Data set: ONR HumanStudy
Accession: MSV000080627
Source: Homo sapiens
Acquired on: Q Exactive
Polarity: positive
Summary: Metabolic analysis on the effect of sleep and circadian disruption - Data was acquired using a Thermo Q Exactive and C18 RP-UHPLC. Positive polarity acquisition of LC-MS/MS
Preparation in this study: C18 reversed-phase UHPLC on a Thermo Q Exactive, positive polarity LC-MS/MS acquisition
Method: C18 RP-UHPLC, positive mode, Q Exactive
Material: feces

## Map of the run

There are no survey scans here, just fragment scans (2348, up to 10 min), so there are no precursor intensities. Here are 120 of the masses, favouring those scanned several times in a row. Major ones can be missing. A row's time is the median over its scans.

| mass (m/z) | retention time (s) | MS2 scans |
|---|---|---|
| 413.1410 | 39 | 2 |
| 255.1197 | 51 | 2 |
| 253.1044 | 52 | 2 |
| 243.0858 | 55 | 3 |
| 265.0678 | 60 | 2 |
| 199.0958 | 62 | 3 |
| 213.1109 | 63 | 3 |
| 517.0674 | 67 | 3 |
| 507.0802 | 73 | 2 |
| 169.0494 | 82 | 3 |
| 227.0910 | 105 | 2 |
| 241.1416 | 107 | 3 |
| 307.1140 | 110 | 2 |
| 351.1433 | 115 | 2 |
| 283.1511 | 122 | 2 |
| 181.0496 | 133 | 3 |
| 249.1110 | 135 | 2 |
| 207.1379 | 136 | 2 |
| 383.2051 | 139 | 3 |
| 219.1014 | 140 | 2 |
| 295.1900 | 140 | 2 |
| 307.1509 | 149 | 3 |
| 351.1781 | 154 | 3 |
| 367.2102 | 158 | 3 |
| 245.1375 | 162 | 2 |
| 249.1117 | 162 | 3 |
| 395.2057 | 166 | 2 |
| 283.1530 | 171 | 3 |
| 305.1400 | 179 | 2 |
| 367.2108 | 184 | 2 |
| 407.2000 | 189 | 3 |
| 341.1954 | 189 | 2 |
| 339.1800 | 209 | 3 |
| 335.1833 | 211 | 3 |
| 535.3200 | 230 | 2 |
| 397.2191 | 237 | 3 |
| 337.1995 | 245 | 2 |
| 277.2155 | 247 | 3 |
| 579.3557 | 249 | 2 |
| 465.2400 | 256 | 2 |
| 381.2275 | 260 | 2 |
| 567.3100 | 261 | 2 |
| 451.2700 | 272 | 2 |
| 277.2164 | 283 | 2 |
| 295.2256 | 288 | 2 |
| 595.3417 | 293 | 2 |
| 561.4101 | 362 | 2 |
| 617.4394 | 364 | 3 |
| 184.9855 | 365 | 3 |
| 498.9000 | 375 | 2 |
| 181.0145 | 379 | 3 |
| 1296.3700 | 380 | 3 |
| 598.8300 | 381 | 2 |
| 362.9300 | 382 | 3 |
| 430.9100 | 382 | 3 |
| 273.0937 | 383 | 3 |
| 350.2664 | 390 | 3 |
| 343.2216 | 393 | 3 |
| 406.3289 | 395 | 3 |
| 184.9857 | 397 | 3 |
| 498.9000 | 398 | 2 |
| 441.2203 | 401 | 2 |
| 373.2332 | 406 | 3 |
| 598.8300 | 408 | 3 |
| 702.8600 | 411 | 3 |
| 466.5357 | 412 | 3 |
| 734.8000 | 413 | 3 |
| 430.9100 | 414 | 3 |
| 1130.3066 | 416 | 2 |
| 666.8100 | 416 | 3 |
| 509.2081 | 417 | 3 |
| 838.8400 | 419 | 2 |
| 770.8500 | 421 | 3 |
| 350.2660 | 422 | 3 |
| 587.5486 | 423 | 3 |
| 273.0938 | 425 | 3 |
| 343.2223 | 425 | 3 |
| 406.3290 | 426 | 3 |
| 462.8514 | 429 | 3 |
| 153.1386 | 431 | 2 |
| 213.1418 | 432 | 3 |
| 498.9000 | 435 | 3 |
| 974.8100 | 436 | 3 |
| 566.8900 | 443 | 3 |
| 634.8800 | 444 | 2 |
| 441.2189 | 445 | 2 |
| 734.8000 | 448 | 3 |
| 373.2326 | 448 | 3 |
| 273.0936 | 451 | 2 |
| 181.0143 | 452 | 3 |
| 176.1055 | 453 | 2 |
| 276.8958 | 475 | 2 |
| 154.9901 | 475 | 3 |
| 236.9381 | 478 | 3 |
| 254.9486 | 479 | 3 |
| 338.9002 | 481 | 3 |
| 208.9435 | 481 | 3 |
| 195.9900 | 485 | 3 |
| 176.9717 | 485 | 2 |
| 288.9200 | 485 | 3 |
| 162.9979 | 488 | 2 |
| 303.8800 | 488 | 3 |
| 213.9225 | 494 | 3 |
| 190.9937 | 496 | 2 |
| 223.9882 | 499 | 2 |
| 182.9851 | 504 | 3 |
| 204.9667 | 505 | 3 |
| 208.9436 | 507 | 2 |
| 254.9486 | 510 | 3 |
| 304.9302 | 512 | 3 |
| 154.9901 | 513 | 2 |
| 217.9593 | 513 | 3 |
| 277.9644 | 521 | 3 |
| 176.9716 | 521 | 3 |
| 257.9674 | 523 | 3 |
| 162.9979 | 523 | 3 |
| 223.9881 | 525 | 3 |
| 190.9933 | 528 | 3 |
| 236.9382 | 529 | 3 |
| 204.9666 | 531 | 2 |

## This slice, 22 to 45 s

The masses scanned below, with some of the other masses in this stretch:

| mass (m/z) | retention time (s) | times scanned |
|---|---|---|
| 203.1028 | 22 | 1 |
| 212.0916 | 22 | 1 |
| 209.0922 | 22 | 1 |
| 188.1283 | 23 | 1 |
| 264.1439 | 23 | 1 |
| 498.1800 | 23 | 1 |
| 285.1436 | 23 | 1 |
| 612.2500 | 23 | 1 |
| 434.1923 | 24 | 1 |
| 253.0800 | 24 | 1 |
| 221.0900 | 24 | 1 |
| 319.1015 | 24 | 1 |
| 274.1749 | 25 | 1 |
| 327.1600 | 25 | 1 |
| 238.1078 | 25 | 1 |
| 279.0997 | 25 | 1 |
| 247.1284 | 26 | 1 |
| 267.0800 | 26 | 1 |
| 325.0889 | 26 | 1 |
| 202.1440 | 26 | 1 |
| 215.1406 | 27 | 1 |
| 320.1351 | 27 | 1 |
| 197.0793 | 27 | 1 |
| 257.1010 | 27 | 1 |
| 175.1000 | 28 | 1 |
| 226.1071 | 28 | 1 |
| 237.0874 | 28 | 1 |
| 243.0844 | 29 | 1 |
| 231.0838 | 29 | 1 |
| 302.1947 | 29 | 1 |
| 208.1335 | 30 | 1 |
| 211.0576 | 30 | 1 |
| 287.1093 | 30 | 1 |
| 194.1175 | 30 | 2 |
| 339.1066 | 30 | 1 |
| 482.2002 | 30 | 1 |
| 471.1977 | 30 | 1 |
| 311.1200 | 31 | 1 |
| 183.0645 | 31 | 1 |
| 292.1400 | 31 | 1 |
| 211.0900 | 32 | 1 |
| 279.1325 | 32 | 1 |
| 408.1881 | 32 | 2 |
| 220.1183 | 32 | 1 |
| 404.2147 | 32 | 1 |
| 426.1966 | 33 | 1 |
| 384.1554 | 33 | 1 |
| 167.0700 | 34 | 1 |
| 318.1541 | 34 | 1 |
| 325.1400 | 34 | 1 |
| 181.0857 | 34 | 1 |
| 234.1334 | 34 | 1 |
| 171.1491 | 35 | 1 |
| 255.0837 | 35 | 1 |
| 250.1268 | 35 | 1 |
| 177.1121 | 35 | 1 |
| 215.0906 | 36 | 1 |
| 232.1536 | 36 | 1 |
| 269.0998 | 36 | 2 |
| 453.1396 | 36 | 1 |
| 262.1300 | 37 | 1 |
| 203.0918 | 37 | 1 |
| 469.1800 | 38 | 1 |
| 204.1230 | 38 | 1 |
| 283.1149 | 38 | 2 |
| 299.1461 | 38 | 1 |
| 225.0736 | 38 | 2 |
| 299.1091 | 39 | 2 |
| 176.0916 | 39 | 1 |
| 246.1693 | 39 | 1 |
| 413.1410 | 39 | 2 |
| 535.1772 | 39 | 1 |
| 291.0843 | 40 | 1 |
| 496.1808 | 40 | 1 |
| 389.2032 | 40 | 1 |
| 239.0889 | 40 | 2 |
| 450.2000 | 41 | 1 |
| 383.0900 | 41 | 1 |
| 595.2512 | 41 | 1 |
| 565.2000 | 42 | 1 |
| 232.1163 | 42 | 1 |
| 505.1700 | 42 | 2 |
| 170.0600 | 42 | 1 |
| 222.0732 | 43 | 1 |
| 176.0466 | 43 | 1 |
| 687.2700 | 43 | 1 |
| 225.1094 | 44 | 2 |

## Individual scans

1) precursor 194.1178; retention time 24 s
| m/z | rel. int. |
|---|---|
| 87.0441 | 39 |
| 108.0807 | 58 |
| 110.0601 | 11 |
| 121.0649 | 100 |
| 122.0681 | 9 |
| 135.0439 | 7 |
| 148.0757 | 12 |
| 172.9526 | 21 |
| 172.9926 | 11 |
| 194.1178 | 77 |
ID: C11H16NO2+; most likely C11H15NO2 as [M+H]+. No structure assigned.
Fragment ions: 194.1178 = C11H16NO2+ (precursor); 148.0757 = C9H10NO+ (C2H6O lost); 135.0439 = C8H7O2+ (C3H9N lost); 121.0649 = C8H9O+ (C3H7NO lost); 110.0601 = C6H8NO+ (C5H8O lost); 108.0807 = C7H10N+ (C4H6O2 lost); 87.0441 = C4H7O2+

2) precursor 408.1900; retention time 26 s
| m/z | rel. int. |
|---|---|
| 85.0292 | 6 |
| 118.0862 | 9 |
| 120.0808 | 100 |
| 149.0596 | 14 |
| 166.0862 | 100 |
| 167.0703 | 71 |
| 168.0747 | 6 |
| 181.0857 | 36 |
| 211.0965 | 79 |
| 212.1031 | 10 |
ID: Composition C17H30NO10+; not identified further. A better scan would help confirm this.
Fragment ions: 211.0965 = C11H15O4+; 181.0857 = C10H13O3+; 167.0703 = C9H11O3+; 166.0862 = C9H12NO2+; 149.0596 = C9H9O2+; 85.0292 = C4H5O2+

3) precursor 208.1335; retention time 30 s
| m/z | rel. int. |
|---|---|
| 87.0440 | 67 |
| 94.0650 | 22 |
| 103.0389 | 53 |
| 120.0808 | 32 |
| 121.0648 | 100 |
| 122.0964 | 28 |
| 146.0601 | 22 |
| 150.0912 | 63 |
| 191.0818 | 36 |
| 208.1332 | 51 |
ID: Tentative composition C12H18NO2+.
Fragment ions: 208.1332 = C12H18NO2+ (precursor); 150.0912 = C9H12NO+ (C3H6O lost); 146.0601 = C9H8NO+; 122.0964 = C8H12N+ (C4H6O2 lost); 121.0648 = C8H9O+ (C4H9NO lost); 120.0808 = C8H10N+ (C4H8O2 lost); 94.0650 = C6H8N+; 87.0440 = C4H7O2+

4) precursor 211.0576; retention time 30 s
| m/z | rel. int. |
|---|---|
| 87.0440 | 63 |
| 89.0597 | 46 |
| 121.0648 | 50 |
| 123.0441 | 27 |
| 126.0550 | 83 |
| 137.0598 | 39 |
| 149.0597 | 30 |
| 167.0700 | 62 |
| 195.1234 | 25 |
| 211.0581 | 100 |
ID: Composition C8H12NaO5+; not identified further. Another ion of the same compound would help confirm this.
Fragment ions: 211.0581 = C8H12NaO5+ (precursor); 137.0598 = C8H9O2+; 123.0441 = C7H7O2+; 89.0597 = C4H9O2+; 87.0440 = C4H7O2+

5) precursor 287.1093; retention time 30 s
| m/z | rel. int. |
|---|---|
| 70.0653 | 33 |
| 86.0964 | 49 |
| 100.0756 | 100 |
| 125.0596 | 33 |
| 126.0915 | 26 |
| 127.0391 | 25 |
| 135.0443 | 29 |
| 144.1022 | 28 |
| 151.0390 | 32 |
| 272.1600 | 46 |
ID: By mass alone: 86.0964 C5H12N+, 70.0653 C4H8N+. Commonly read as 86.0964 (leucine or isoleucine immonium), 70.0653 (proline immonium), though other structures fit. No formula scored well. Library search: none.

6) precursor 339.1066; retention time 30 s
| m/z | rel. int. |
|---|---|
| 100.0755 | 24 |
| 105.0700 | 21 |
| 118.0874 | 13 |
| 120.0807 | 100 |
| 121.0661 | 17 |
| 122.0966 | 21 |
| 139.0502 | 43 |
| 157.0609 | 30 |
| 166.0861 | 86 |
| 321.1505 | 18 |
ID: By mass alone: 122.0966 C8H12N+, 118.0874 C5H12NO2+. No formula scored well. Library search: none.

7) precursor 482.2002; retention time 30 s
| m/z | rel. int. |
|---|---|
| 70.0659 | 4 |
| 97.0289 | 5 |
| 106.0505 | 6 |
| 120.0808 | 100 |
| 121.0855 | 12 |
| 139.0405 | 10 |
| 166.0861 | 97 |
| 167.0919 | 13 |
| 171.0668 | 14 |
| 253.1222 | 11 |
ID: Ranked ion formulas (unconfirmed): C27H32NO5S+ 0.27; C23H32NO10+ 0.11. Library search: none.

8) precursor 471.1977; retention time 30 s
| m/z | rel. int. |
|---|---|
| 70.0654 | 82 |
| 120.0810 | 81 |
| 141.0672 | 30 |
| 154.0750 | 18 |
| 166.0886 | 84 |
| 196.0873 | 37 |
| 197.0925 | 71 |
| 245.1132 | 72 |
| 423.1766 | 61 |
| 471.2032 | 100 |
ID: By mass alone: 120.0810 C8H10N+, 70.0654 C4H8N+. Commonly read as 120.0810 (phenylalanine immonium), 70.0654 (proline immonium), though other structures fit. No formula scored well. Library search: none.

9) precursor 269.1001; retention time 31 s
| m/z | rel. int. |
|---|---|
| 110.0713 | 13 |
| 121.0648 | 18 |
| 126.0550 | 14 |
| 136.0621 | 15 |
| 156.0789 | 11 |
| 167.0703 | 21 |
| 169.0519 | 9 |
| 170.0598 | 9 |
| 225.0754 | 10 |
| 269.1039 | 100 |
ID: No formula scored well. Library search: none.

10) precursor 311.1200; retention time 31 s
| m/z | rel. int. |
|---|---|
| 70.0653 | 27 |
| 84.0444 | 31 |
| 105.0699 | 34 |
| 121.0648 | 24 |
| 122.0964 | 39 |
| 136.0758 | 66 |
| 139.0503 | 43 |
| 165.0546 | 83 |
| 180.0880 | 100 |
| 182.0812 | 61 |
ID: Tentative composition C14H19N2O6+. A better scan would help confirm this.
Structure candidates for C14H18N2O6 [M+H]+, most likely first: 0.13 Glutamyltyrosine, NC(CCC(=O)NC(Cc1ccc(O)cc1)C(=O)O)C(=O)O; 0.06 NC(=O)CCC(NC(Cc1ccc(O)cc1)C(=O)O)C(=O)O; 0.81 not listed
Fragment ions: 182.0812 = C9H12NO3+; 180.0880 = C6H14NO5+; 165.0546 = C9H9O3+; 139.0503 = C6H7N2O2+; 136.0758 = C8H10NO+; 122.0964 = C8H12N+; 121.0648 = C8H9O+; 105.0699 = C8H9+; 84.0444 = C4H6NO+; 70.0653 = C4H8N+

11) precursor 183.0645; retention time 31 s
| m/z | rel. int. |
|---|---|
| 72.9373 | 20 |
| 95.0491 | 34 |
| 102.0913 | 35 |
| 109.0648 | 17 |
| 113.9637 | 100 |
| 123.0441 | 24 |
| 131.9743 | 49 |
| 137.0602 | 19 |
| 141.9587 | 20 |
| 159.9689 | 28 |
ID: Composition C9H11O4+; not identified further. Some main peaks are unassigned, so the spectrum may be mixed.

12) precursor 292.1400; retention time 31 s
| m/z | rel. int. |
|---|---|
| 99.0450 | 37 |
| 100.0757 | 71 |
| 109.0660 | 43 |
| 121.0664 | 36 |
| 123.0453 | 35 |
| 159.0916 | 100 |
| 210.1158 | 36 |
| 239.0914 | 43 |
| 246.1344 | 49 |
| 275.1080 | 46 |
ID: Losses from the precursor: CH2O2 to 246.1344. By mass alone: 109.0660 C7H9O+. No formula scored well. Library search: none.

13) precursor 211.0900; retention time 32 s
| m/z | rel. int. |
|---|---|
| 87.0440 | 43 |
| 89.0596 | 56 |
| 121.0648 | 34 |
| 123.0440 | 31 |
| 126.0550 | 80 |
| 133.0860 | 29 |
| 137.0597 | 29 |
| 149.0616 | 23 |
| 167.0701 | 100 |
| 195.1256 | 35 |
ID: No formula scored well. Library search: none.

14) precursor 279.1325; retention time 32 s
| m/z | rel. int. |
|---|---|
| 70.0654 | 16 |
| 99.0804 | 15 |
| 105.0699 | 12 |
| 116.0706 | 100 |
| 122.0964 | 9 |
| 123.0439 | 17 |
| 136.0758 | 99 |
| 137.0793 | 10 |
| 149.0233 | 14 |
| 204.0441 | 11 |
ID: [M+H]+ of C14H18N2O4. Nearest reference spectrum tyrosyl-proline, c1(O)ccc(CC(N)C(=O)N2CCCC2C(=O)O)cc1; the fit is partial, so an isomer is as likely. Belongs to Carboxylic acids and derivatives.
Fragment ions: 149.0233 = C8H5O3+; 136.0758 = C8H10NO+; 116.0706 = C5H10NO2+; 70.0654 = C4H8N+

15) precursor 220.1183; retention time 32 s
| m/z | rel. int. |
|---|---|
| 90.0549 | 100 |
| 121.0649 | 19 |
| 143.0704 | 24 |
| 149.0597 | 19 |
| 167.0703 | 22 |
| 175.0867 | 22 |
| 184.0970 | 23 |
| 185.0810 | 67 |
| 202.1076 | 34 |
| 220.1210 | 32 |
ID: Likely pantothenic acid, CC(C)(CO)C(O)C(=O)NCCC(=O)O (C9H17NO5, [M+H]+).
Structure candidates for C9H17NO5 [M+H]+, most likely first: 0.78 pantothenic acid, CC(C)(CO)C(O)C(=O)NCCC(=O)O; 0.04 CC(C)(CO)C(O)C(=O)OCCC(N)=O; 0.18 not listed
Fragment ions: 202.1076 = C9H16NO4+ (H2O lost); 185.0810 = C9H13O4+ (H2O + NH3 lost); 184.0970 = C9H14NO3+ (2 H2O lost); 167.0703 = C9H11O3+ (2 H2O + NH3 lost); 149.0597 = C9H9O2+; 143.0704 = C7H11O3+ (C2H7NO2 lost); 121.0649 = C8H9O+; 90.0549 = C3H8NO2+

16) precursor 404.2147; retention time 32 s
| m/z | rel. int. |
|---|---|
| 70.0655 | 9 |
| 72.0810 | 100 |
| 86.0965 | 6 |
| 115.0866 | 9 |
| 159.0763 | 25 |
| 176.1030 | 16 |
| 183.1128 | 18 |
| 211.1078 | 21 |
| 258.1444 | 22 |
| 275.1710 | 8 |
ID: Tentatively CC(C)C(NC(=O)C(N)CCC(=O)O)C(=O)NC(CCCNC(N)=O)C(=O)O or a related isomer (C16H29N5O7, [M+H]+).
Fragment ions: 275.1710 = C11H23N4O4+; 258.1444 = C11H20N3O4+; 211.1078 = C10H15N2O3+; 183.1128 = C9H15N2O2+; 176.1030 = C6H14N3O3+; 159.0763 = C6H11N2O3+; 115.0866 = C5H11N2O+; 86.0965 = C5H12N+; 72.0810 = C4H10N+; 70.0655 = C4H8N+

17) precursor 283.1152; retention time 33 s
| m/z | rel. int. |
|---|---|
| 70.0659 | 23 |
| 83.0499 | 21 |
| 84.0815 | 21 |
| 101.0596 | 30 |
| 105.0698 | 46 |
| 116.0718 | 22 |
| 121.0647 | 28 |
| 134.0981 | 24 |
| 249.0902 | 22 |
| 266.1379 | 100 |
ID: By mass alone: 116.0718 C5H10NO2+, 84.0815 C5H10N+, 70.0659 C4H8N+. Commonly read as 84.0815 (lysine or pipecolate immonium), 70.0659 (proline immonium), though other structures fit. No formula scored well. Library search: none.

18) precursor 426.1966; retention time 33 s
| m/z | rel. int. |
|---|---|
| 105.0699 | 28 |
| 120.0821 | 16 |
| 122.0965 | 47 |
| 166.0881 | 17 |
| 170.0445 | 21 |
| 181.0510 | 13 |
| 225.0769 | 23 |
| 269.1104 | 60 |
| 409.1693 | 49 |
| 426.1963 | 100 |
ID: Elutes with scan 16, and together they fit one molecule, C16H29N5O7, as [M+H]+ there and [M+Na]+ here. So this ion is probably C16H29N5NaO7+.
Fragment ions: 426.1963 = C16H29N5NaO7+ (precursor); 409.1693 = C16H26N4NaO7+ (NH3 lost); 122.0965 = C8H12N+; 120.0821 = C8H10N+; 105.0699 = C8H9+

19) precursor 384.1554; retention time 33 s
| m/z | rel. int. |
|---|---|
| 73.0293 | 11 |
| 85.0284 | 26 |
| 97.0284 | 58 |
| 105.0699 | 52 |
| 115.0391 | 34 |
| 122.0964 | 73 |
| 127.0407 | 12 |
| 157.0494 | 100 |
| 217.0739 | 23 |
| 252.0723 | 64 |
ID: Ranked ion formulas (unconfirmed): C20H22N3O5+ 0.64. Top candidate: [M+H]+ of C20H21N3O5. Assuming C20H22N3O5+: assigned ions: 157.0494 C7H9O4+, 122.0964 C8H12N+, 115.0391 C5H7O3+, 105.0699 C8H9+, 97.0284 C5H5O2+, 85.0284 C4H5O2+, 73.0293 C3H5O2+. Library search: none.

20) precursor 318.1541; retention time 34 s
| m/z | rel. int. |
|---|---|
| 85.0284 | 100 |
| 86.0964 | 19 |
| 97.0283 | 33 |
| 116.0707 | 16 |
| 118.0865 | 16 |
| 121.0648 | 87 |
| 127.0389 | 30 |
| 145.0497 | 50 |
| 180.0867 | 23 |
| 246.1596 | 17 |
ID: Composition C14H24NO7+; not identified further.
Fragment ions: 180.0867 = C6H14NO5+; 145.0497 = C6H9O4+; 127.0389 = C6H7O3+; 121.0648 = C8H9O+; 97.0283 = C5H5O2+; 85.0284 = C4H5O2+

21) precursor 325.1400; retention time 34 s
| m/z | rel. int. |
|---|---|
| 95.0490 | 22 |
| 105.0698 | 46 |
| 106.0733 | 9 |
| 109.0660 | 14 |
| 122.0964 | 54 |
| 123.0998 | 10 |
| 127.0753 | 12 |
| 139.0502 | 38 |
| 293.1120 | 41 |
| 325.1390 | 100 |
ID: Losses from the precursor: CH4O to 293.1120. Ranked ion formulas (unconfirmed): C15H21N2O6+ 0.62. Top candidate: [M+H]+ of C15H20N2O6. Assuming C15H21N2O6+: fragments: 293.1120 C14H17N2O5+, 139.0502 C6H7N2O2+, 127.0753 C7H11O2+, 122.0964 C8H12N+, 109.0660 C7H9O+, 105.0698 C8H9+, 95.0490 C6H7O+. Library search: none.

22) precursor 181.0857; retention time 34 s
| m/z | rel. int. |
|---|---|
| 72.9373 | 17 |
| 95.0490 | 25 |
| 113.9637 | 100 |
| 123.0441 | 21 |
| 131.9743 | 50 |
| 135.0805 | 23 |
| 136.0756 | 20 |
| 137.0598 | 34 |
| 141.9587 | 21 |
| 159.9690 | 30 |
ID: Tentative composition C10H13O3+.

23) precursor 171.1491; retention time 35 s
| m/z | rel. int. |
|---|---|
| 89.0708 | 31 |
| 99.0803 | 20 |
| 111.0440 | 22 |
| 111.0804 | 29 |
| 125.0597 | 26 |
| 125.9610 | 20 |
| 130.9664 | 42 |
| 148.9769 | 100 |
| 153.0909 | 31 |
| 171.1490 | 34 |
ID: Tentative composition C9H19N2O+. Some main peaks are unassigned, so the spectrum may be mixed.

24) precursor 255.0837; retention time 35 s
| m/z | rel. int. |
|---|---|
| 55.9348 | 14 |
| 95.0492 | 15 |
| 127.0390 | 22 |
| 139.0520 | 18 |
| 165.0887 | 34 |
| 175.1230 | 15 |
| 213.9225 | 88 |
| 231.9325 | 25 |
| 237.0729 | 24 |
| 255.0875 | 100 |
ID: Losses from the precursor: H2O to 237.0729. No formula scored well. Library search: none.

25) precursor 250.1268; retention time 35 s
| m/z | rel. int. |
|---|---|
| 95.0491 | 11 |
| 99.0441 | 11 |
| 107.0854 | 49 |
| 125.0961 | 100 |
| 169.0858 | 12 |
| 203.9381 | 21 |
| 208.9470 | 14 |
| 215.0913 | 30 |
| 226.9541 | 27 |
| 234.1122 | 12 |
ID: Tentative composition C10H20NO6+. Another ion of the same compound would help confirm this.
Fragment ions: 215.0913 = C10H15O5+ (H2O + NH3 lost); 169.0858 = C9H13O3+; 107.0854 = C8H11+; 99.0441 = C5H7O2+; 95.0491 = C6H7O+

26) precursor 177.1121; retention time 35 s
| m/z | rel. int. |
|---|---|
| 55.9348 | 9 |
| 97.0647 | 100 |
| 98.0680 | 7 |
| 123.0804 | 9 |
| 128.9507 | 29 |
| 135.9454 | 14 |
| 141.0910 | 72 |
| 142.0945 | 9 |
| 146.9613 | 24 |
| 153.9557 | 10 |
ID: C8H17O4+; most likely C8H16O4 as [M+H]+. No structure assigned.
Structure candidates for C8H16O4 [M+H]+, most likely first: 0.18 CC(O)C1(O)CCC(O)OC1C (in silico); 0.04 2,3-Dihydropyrenophorolic acid, CC(O)CCC(O)CCC(=O)O; 0.78 not listed
Fragment ions: 141.0910 = C8H13O2+ (2 H2O lost); 97.0647 = C6H9O+

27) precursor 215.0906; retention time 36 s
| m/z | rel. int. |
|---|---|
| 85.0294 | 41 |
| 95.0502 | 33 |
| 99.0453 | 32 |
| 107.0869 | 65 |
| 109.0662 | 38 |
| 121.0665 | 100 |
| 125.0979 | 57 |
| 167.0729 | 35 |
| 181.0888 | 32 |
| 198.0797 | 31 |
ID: By mass alone: 109.0662 C7H9O+, 107.0869 C8H11+, 99.0453 C5H7O2+, 85.0294 C4H5O2+. No formula scored well. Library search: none.

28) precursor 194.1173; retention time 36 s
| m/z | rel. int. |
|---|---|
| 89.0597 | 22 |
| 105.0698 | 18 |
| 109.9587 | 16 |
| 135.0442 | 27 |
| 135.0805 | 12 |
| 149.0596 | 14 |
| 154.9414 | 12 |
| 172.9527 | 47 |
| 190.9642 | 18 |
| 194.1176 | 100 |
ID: C11H16NO2+; most likely C11H15NO2 as [M+H]+. No structure assigned.

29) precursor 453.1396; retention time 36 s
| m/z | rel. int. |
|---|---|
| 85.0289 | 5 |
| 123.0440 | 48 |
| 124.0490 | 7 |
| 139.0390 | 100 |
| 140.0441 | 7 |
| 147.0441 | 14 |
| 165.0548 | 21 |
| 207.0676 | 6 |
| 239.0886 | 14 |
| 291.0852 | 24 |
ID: C21H25O11+; most likely C21H24O11 as [M+H]+. No structure assigned. Class: Flavonoids.
Structure candidates for C21H24O11 [M+H]+, most likely first: 0.50 Catechin 7-O-glucopyranoside, OCC1OC(Oc2cc(O)c3c(c2)OC(c2ccc(O)c(O)c2)C(O)C3)C(O)C(O)C1O; 0.17 Catechin-5-O-glucoside, OCC1OC(Oc2cc(O)cc3c2CC(O)C(c2ccc(O)c(O)c2)O3)C(O)C(O)C1O; 0.07 Catechin 4'-O-glucopyranoside, OCC1OC(Oc2ccc(C3Oc4cc(O)cc(O)c4CC3O)cc2O)C(O)C(O)C1O; 0.05 Catechin 3'-glucoside, OCC1OC(Oc2cc(C3Oc4cc(O)cc(O)c4CC3O)ccc2O)C(O)C(O)C1O; 0.21 not listed
Fragment ions: 291.0852 = C15H15O6+; 165.0548 = C9H9O3+; 147.0441 = C9H7O2+; 139.0390 = C7H7O3+; 123.0440 = C7H7O2+; 85.0289 = C4H5O2+

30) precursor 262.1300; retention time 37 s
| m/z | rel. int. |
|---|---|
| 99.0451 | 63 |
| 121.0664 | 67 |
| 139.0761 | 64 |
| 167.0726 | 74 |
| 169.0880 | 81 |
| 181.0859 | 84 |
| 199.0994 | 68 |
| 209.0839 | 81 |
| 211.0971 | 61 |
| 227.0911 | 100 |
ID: Tentative composition C11H20NO6+. A better scan would help confirm this.
Fragment ions: 227.0911 = C11H15O5+ (H2O + NH3 lost); 181.0859 = C10H13O3+; 139.0761 = C8H11O2+; 121.0664 = C8H9O+; 99.0451 = C5H7O2+

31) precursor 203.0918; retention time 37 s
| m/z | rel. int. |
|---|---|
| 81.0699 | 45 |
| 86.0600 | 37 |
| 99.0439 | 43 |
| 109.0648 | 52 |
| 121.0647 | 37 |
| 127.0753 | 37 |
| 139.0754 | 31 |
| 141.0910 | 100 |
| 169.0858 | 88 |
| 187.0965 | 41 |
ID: Composition C9H15O5+; not identified further. A better scan would help confirm this.
Fragment ions: 141.0910 = C8H13O2+ (CH2O3 lost); 139.0754 = C8H11O2+ (CH2O2 + H2O lost); 127.0753 = C7H11O2+ (C2H4O3 lost); 121.0647 = C8H9O+; 109.0648 = C7H9O+ (C2H6O4 lost); 99.0439 = C5H7O2+; 81.0699 = C6H9+

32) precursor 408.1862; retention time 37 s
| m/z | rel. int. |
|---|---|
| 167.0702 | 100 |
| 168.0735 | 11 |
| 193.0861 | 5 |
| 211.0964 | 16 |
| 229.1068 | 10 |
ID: Tentatively COc1cc(CC(O)CO)cc(OC)c1OC1OC(CO)C(O)C(O)C1O or a related isomer (C17H26O10, [M+NH4]+).
Fragment ions: 229.1068 = C11H17O5+; 211.0964 = C11H15O4+; 193.0861 = C11H13O3+; 167.0702 = C9H11O3+

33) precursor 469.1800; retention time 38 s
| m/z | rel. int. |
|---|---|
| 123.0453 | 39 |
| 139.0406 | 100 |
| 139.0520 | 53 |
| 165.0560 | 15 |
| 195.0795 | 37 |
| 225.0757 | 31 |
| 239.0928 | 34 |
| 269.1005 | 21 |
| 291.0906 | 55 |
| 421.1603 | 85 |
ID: No formula scored well. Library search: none.

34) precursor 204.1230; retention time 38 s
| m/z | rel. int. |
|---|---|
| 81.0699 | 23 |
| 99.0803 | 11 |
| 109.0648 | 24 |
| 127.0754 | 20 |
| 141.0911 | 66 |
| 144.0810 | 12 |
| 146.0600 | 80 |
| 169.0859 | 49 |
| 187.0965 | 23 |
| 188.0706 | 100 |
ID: C9H18NO4+; most likely C9H14O4 as [M+NH4]+. No structure assigned.
Fragment ions: 187.0965 = C9H15O4+ (NH3 lost); 169.0859 = C9H13O3+ (H2O + NH3 lost); 141.0911 = C8H13O2+ (CH5NO2 lost); 127.0754 = C7H11O2+ (C2H7NO2 lost); 109.0648 = C7H9O+; 99.0803 = C6H11O+; 81.0699 = C6H9+

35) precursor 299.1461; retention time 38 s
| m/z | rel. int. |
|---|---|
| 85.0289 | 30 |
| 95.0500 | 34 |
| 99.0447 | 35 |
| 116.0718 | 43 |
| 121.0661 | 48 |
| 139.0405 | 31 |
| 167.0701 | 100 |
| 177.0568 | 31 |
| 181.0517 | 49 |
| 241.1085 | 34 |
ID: By mass alone: 116.0718 C5H10NO2+, 85.0289 C4H5O2+. No formula scored well. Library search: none.

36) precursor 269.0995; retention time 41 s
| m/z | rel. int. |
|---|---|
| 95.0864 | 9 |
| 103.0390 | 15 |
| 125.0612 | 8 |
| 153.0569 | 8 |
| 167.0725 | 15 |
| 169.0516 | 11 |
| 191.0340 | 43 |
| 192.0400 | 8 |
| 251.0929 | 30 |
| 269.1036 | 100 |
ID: By mass alone: 125.0612 C7H9O2+, 103.0390 C4H7O3+, 95.0864 C7H11+. No formula scored well. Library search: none.

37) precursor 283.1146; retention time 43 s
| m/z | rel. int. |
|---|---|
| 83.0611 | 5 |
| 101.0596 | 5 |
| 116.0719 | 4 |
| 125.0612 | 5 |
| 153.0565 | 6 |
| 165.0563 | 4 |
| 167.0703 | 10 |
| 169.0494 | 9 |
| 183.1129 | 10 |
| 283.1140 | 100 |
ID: By mass alone: 125.0612 C7H9O2+, 116.0719 C5H10NO2+, 83.0611 C4H7N2+. No formula scored well. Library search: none.

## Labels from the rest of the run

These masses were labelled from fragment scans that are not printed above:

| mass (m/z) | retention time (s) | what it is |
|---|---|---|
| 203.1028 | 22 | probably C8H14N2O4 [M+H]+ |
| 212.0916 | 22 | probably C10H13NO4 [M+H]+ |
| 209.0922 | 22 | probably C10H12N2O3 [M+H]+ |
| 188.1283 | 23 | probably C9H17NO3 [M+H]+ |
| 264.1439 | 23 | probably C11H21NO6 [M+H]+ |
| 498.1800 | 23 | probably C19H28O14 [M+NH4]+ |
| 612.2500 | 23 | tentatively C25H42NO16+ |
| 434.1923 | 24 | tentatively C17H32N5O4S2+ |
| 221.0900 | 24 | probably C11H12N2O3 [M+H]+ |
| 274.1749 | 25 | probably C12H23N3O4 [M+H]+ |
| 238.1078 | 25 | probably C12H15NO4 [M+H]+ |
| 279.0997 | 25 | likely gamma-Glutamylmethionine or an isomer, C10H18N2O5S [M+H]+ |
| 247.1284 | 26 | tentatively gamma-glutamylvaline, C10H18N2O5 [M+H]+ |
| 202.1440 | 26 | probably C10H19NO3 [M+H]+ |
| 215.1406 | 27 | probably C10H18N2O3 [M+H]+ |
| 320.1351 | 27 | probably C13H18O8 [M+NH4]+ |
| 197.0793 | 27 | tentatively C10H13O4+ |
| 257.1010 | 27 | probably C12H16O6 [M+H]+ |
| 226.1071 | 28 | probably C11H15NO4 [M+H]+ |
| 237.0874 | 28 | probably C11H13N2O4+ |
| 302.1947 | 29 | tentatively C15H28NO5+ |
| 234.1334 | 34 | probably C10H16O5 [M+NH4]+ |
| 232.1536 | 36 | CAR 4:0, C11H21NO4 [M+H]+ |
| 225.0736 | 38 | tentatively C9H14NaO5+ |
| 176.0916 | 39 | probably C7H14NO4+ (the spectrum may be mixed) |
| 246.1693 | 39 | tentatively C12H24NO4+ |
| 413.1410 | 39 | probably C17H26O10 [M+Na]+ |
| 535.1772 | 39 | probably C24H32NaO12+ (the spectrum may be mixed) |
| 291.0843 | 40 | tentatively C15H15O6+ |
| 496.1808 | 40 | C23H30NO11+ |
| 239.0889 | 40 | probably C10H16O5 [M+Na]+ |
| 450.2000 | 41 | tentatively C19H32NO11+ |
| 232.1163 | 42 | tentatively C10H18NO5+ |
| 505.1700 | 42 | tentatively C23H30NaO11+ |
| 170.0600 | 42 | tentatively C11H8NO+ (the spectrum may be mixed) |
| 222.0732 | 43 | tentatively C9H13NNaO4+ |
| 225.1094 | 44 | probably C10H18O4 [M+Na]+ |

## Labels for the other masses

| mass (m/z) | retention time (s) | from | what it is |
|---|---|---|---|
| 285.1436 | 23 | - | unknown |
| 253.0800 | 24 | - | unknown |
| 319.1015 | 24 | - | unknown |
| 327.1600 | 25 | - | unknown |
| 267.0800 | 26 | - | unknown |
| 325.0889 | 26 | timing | probably [M+Na]+ of the molecule that gives 320.1351 (C13H18O8) |
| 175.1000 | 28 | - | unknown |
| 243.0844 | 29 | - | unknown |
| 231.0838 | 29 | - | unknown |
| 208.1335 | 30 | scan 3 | tentatively C12H18NO2+ |
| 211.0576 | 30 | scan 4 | probably C8H12NaO5+ |
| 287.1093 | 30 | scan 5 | unknown |
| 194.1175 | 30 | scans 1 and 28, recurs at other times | probably C11H15NO2 [M+H]+ (perhaps background, or a peak's tail) |
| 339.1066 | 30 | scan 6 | unknown |
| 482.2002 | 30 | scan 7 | unknown |
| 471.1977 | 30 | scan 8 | unknown |
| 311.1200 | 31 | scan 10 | tentatively C14H19N2O6+ |
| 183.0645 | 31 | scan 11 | probably C9H11O4+ (the spectrum may be mixed) |
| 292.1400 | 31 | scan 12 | unknown |
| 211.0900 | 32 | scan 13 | unknown |
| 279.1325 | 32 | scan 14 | tentatively tyrosyl-proline or an isomer, C14H18N2O4 [M+H]+ |
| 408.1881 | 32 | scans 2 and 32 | tentatively COc1cc(CC(O)CO)cc(OC)c1OC1OC(CO)C(O)C(O)C1O or an isomer, C17H26O10 [M+NH4]+ |
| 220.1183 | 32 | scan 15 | likely pantothenic acid, C9H17NO5 [M+H]+ |
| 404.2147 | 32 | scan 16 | tentatively CC(C)C(NC(=O)C(N)CCC(=O)O)C(=O)NC(CCCNC(N)=O)C(=O)O or an isomer, C16H29N5O7 [M+H]+ |
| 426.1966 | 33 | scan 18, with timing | probably [M+Na]+ of the molecule that gives 404.2147 (C16H29N5O7) |
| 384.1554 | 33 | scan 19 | unknown |
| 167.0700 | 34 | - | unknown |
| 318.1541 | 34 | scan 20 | C14H24NO7+ |
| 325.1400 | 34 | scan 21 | unknown |
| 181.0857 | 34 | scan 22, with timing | probably [M+H-2H2O]+ of the molecule that gives 234.1334 (C10H16O5) |
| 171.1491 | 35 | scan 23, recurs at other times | tentatively C9H19N2O+ (the spectrum may be mixed) (perhaps background, or a peak's tail) |
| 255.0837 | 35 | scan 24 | unknown |
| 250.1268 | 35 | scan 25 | tentatively C10H20NO6+ |
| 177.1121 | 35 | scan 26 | probably C8H16O4 [M+H]+ |
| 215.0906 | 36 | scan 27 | unknown |
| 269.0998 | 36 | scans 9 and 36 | unknown |
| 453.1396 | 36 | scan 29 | probably C21H24O11 [M+H]+ |
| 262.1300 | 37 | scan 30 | tentatively C11H20NO6+ |
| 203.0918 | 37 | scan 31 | probably C9H15O5+ |
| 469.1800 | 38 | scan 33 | unknown |
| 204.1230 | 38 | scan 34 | probably C9H14O4 [M+NH4]+ |
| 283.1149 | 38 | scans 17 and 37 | unknown |
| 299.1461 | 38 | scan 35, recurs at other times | unknown (perhaps background, or a peak's tail) |
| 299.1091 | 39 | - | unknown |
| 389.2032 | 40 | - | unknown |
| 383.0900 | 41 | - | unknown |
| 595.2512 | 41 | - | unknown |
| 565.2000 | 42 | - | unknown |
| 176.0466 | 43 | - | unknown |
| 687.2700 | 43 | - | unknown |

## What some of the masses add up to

- At 27 s, 2 masses probably come from one molecule, C13H18O8: 320.1351 [M+NH4]+ and 325.0889 [M+Na]+.
- At 32 s, 2 masses probably come from one molecule, tentatively CC(C)C(NC(=O)C(N)CCC(=O)O)C(=O)NC(CCCNC(N)=O)C(=O)O or an isomer (C16H29N5O7): 404.2147 [M+H]+ and 426.1966 [M+Na]+.
- At 34 s, 2 masses probably come from one molecule, C10H16O5: 234.1334 [M+NH4]+ and 181.0857 [M+H-2H2O]+.